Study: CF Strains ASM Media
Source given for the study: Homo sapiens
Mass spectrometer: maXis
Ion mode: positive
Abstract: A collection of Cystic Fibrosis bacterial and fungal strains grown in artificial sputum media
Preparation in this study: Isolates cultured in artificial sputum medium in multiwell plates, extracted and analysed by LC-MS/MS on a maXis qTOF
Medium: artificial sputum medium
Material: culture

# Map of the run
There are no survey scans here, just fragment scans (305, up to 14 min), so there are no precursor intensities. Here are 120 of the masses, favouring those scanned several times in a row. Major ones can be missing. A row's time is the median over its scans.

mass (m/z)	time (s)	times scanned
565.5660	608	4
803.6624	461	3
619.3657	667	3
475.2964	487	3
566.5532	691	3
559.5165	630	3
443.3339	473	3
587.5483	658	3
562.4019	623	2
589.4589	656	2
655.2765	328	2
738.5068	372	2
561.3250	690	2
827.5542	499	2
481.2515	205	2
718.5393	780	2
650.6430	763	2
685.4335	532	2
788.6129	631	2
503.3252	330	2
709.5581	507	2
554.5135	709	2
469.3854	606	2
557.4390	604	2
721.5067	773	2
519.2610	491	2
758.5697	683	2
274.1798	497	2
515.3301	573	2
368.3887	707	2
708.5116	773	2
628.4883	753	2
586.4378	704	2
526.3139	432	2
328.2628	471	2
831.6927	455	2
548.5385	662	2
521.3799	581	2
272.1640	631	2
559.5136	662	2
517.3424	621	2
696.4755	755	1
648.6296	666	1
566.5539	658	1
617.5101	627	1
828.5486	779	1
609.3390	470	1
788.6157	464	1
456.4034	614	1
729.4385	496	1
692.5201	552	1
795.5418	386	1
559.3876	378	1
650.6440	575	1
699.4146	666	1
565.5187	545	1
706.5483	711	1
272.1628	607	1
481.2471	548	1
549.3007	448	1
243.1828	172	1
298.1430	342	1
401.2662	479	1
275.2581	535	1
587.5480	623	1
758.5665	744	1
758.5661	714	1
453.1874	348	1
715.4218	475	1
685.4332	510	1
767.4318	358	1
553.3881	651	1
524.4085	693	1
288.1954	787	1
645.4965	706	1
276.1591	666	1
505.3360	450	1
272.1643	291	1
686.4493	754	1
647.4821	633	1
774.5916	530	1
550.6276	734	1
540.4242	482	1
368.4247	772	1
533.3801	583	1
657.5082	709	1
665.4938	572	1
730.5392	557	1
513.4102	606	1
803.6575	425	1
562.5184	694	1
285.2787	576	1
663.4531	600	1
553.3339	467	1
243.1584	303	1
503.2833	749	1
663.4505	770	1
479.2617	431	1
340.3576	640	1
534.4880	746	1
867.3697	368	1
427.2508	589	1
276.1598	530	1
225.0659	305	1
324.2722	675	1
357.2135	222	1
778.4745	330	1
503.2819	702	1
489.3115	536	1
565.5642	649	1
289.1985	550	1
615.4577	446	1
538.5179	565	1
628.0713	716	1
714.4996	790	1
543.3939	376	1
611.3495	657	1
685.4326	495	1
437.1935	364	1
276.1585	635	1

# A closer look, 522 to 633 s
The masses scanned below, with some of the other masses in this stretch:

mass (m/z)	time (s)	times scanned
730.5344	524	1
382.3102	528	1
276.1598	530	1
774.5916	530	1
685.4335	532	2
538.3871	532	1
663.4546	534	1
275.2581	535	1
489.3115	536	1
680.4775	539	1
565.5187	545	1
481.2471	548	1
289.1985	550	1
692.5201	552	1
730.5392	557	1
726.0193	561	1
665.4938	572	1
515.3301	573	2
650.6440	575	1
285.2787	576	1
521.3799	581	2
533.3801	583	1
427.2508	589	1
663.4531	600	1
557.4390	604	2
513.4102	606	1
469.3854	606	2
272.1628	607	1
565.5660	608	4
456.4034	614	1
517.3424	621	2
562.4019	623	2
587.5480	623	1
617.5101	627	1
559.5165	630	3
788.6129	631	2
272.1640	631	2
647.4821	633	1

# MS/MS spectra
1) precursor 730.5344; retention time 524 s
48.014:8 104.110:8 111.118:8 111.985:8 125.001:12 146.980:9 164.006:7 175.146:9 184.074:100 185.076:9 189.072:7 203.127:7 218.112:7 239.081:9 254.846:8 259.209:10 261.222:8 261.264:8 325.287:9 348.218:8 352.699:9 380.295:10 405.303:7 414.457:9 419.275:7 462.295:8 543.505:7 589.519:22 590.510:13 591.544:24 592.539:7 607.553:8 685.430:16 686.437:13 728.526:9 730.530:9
Ion formula probably C40H77NO8P+.
Annotated peaks: 589.519: C38H69O4+ | 462.295: C23H45NO6P+ | 405.303: C25H41O4+ | 348.218: C20H30NO4+ | 325.287: C24H37+ | 261.222: C18H29O+ | 239.081: C12H16O3P+ | 203.127: C10H19O4+ | 189.072: C15H9+ | 184.074: C5H15NO4P+ | 111.118: C8H15+

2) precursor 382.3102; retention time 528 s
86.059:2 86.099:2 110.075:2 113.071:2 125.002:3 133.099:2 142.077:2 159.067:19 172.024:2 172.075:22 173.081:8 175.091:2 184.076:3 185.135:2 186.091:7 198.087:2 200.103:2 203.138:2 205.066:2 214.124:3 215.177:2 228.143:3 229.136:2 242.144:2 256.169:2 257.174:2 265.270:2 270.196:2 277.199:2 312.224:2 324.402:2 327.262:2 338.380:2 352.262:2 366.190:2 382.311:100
Ion formula probably C26H40NO+.
Annotated peaks: 382.311: C26H40NO+ precursor | 352.262: C24H34NO+ | 256.169: C17H22NO+ | 214.124: C14H16NO+ | 186.091: C12H12NO+ | 184.076: C12H10NO+ | 172.075: C11H10NO+
Ranked candidates for C26H39NO [M+H]+: 0.09 1-propyl-2-[(E)-tetradec-1-enyl]quinolin-4-one, CCCCCCCCCCCCC=Cc1cc(=O)c2ccccc2n1CCC | 0.06 2-[(E)-dodec-1-enyl]-1-pentylquinolin-4-one, CCCCCCCCCCC=Cc1cc(=O)c2ccccc2n1CCCCC | 0.85 not listed

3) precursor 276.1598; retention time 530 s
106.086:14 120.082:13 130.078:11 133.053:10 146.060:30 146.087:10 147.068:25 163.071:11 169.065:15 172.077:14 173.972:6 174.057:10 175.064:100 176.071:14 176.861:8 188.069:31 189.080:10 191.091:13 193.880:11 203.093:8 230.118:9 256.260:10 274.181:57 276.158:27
Ion C16H22NO3+, likely [M+H]+ of C16H21NO3; structure open.
Annotated peaks: 276.158: C16H22NO3+ precursor | 230.118: C14H16NO2+ | 188.069: C11H10NO2+ | 176.071: C10H10NO2+ | 174.057: C10H8NO2+ | 172.077: C11H10NO+ | 146.060: C9H8NO+ | 106.086: C4H12NO2+

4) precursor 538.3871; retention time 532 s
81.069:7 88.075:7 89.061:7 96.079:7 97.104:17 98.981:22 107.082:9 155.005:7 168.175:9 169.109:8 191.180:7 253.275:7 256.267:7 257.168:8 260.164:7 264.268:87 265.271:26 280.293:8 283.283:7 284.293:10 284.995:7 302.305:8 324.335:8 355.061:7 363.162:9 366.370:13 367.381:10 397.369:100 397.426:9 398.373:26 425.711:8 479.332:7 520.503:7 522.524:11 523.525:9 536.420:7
LPE 22:0, C27H56NO7P, [M+H]+; lysophosphatidylethanolamine by its class-specific fragments. The spectrum gives chain length, not branching or attachment site.
Annotated peaks: 397.369: C25H49O3+ | 302.305: C18H40NO2+ | 284.293: C18H38NO+ | 264.268: C18H34N+ | 260.164: C16H22NO2+ | 191.180: C14H23+ | 168.175: C11H22N+ | 88.075: C4H10NO+ | 81.069: C6H9+

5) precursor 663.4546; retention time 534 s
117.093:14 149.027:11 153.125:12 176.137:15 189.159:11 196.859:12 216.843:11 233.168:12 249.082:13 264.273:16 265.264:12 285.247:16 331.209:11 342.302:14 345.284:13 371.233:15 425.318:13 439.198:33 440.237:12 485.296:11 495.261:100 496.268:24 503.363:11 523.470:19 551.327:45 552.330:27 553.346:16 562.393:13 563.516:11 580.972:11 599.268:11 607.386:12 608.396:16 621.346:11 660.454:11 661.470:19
Ion formula C42H64O4P+; adduct and structure open. Much of the strong signal is not assigned to this ion.

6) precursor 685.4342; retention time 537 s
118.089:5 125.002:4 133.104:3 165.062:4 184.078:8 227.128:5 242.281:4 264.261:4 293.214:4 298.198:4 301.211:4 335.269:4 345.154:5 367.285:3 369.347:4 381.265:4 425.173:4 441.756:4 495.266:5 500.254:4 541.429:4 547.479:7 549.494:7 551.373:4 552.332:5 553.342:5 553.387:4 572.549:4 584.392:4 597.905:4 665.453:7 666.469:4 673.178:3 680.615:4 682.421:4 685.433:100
Ion formula C42H63NaO4P+; adduct and structure open. This ion alone may not settle the call.

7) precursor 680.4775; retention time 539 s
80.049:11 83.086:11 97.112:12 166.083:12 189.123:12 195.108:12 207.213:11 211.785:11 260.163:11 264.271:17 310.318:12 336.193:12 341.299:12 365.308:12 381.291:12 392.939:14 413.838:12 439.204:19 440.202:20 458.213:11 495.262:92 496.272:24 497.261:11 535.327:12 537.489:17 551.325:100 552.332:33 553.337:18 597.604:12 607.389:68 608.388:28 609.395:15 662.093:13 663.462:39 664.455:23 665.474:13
Ion formula probably C42H67NO4P+.
Annotated peaks: 608.388: C37H55NO4P+ | 607.389: C38H56O4P+ | 551.325: C34H48O4P+ | 495.262: C30H40O4P+ | 440.202: C25H31NO4P+ | 439.204: C26H32O4P+ | 264.271: C18H34N+ | 83.086: C6H11+

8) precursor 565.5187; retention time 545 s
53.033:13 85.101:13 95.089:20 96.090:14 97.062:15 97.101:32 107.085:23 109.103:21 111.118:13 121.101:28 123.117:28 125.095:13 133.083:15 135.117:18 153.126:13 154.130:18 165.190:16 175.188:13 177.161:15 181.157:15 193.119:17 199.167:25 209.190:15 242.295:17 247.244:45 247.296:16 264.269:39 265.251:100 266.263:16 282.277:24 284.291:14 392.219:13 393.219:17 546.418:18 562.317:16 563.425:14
Ion formula probably C36H69O4+. Much of the strong signal is not assigned to this ion.

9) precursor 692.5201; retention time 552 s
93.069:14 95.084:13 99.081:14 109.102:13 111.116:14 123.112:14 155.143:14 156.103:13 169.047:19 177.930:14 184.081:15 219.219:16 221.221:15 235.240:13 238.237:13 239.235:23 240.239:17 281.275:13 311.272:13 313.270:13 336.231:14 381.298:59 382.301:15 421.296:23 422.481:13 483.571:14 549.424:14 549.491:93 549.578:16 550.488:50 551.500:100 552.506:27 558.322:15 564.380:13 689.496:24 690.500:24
Fragments are those of a phosphatidylethanolamine. Mass fits PE 32:0, C37H74NO8P, as [M+H]+.
Annotated peaks: 551.500: C35H67O4+ | 549.491: C35H65O4+ | 381.298: C23H41O4+ | 311.272: C23H35+ | 156.103: C8H14NO2+ | 155.143: C10H19O+ | 111.116: C8H15+ | 109.102: C8H13+ | 99.081: C6H11O+ | 93.069: C7H9+

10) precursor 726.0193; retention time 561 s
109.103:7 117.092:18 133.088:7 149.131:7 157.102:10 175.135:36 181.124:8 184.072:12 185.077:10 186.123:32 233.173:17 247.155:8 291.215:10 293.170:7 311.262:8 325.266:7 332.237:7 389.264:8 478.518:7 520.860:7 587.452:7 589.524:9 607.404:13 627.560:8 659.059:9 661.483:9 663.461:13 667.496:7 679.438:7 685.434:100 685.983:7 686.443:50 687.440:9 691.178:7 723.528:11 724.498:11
Fragments with one fitting formula: 157.102 C12H13+, 117.092 C6H13O2+. No formula scored well. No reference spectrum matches.

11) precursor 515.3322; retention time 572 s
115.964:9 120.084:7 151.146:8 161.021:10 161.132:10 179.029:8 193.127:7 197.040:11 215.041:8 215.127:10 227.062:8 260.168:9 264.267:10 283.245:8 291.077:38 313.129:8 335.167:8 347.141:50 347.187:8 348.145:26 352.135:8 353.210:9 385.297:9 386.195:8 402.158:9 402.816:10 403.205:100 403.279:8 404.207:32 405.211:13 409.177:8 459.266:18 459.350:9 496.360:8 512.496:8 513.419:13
Ion formula probably C31H48O4P+. This scan alone may not settle the call.
Annotated peaks: 459.266: C27H40O4P+ | 403.205: C23H32O4P+ | 347.141: C19H24O4P+ | 291.077: C15H16O4P+ | 161.132: C12H17+

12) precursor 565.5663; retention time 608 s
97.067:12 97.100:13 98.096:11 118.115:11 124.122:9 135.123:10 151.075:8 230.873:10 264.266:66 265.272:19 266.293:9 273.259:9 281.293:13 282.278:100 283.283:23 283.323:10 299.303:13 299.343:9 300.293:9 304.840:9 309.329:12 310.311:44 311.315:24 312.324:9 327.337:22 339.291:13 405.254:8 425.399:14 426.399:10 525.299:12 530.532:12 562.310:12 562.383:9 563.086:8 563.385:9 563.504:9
Ion C36H73N2O2+, likely [M+H]+ of C36H72N2O2; structure open. This scan alone may not settle the call.
Annotated peaks: 530.532: C36H68NO+ | 327.337: C20H43N2O+ | 312.324: C20H42NO+ | 310.311: C20H40NO+ | 309.329: C20H41N2+ | 299.343: C19H43N2+ | 282.278: C18H36NO+ | 281.293: C18H37N2+ | 273.259: C20H33+ | 264.266: C18H34N+ | 151.075: C9H11O2+ | 98.096: C6H12N+ | 97.100: C7H13+
Ranked candidates for C36H72N2O2 [M+H]+: 0.21 N-[2-(hexadecanoylamino)ethyl]octadecanamide, CCCCCCCCCCCCCCCCCC(=O)NCCNC(=O)CCCCCCCCCCCCCCC | 0.09 N-[4-(hexadecanoylamino)butyl]hexadecanamide, CCCCCCCCCCCCCCCC(=O)NCCCCNC(=O)CCCCCCCCCCCCCCC | 0.70 not listed

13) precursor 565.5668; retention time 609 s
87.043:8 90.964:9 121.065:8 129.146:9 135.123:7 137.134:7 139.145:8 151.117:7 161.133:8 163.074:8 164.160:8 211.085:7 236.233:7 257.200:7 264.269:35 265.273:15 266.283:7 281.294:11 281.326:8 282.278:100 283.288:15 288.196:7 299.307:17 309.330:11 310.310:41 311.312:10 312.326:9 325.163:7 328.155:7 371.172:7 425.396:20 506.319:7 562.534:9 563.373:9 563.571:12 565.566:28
Ion formula probably C36H73N2O2+.
Annotated peaks: 565.566: C36H73N2O2+ precursor | 312.326: C20H42NO+ | 310.310: C20H40NO+ | 299.307: C18H39N2O+ | 282.278: C18H36NO+ | 281.294: C18H37N2+ | 266.283: C18H36N+ | 264.269: C18H34N+ | 161.133: C12H17+ | 137.134: C10H17+ | 121.065: C8H9O+
Ranked candidates for C36H72N2O2 [M+H]+: 0.20 N-[2-(hexadecanoylamino)ethyl]octadecanamide, CCCCCCCCCCCCCCCCCC(=O)NCCNC(=O)CCCCCCCCCCCCCCC | 0.04 N-[4-(hexadecanoylamino)butyl]hexadecanamide, CCCCCCCCCCCCCCCC(=O)NCCCCNC(=O)CCCCCCCCCCCCCCC | 0.04 N-octadecanoyloctadecanehydrazide, CCCCCCCCCCCCCCCCCC(=O)N(N)C(=O)CCCCCCCCCCCCCCCCC | 0.03 2-[2-(octadecanoylamino)ethyl]hexadecanamide, CCCCCCCCCCCCCCCCCC(=O)NCCC(CCCCCCCCCCCCCC)C(N)=O | 0.69 not listed

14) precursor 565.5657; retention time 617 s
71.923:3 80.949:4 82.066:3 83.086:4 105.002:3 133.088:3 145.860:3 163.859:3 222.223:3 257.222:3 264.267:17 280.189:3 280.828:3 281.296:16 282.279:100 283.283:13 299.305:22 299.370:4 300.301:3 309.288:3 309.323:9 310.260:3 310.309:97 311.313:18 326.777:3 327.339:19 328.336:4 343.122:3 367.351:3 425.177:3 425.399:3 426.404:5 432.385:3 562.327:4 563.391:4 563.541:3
Likely N-[2-(hexadecanoylamino)ethyl]octadecanamide, CCCCCCCCCCCCCCCCCC(=O)NCCNC(=O)CCCCCCCCCCCCCCC or a close isomer (C36H72N2O2, [M+H]+).
Annotated peaks: 327.339: C20H43N2O+ | 310.309: C20H40NO+ | 299.305: C18H39N2O+ | 282.279: C18H36NO+ | 281.296: C18H37N2+ | 264.267: C18H34N+ | 83.086: C6H11+

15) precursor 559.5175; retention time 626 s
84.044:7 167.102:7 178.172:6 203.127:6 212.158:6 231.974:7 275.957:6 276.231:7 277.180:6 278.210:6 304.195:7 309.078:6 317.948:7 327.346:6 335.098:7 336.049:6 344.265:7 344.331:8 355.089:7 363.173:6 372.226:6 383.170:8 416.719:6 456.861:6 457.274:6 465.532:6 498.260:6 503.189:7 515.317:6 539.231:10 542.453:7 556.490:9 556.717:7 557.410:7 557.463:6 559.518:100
Ion formula C34H68N2NaO2+; adduct and structure open. This ion alone may not settle the call.

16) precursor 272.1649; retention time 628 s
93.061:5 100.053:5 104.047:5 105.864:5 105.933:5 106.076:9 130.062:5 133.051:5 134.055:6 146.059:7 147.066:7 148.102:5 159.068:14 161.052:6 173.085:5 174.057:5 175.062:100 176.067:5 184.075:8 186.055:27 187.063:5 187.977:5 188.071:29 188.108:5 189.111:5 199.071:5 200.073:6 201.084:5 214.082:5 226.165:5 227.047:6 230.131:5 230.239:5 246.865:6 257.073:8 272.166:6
Ion C17H22NO2+, likely [M+H]+ of C17H21NO2; structure open.
Annotated peaks: 272.166: C17H22NO2+ precursor | 188.108: C12H14NO+ | 188.071: C11H10NO2+ | 186.055: C11H8NO2+ | 184.075: C12H10NO+ | 146.059: C9H8NO+

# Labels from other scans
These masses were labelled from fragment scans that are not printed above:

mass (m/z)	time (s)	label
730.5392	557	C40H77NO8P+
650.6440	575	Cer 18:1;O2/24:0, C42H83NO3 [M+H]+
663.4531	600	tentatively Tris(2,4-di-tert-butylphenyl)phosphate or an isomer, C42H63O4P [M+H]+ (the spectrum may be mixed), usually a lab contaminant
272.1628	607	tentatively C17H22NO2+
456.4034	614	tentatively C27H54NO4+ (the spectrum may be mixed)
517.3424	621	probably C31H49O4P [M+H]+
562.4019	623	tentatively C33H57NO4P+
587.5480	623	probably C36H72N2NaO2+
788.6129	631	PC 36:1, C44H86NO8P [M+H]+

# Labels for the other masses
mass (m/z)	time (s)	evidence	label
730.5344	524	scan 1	tentatively C40H77NO8P+
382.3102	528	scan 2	tentatively C26H40NO+
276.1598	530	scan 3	probably C16H21NO3 [M+H]+
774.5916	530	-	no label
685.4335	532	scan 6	probably C42H63NaO4P+
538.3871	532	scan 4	LPE 22:0, C27H56NO7P [M+H]+
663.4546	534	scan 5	probably C42H64O4P+ (the spectrum may be mixed)
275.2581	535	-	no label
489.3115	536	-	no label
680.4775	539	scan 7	tentatively C42H67NO4P+
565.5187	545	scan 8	tentatively C36H69O4+ (the spectrum may be mixed)
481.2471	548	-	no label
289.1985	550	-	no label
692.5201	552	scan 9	PE 32:0, C37H74NO8P [M+H]+
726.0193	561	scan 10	no label
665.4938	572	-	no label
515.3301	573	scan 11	tentatively C31H48O4P+
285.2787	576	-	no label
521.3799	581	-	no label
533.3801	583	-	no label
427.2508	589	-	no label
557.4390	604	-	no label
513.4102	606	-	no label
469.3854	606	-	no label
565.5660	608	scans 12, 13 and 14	likely N-[2-(hexadecanoylamino)ethyl]octadecanamide or an isomer, C36H72N2O2 [M+H]+, usually a lab contaminant
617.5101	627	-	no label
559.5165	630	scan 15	probably C34H68N2NaO2+
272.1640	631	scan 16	probably C17H21NO2 [M+H]+
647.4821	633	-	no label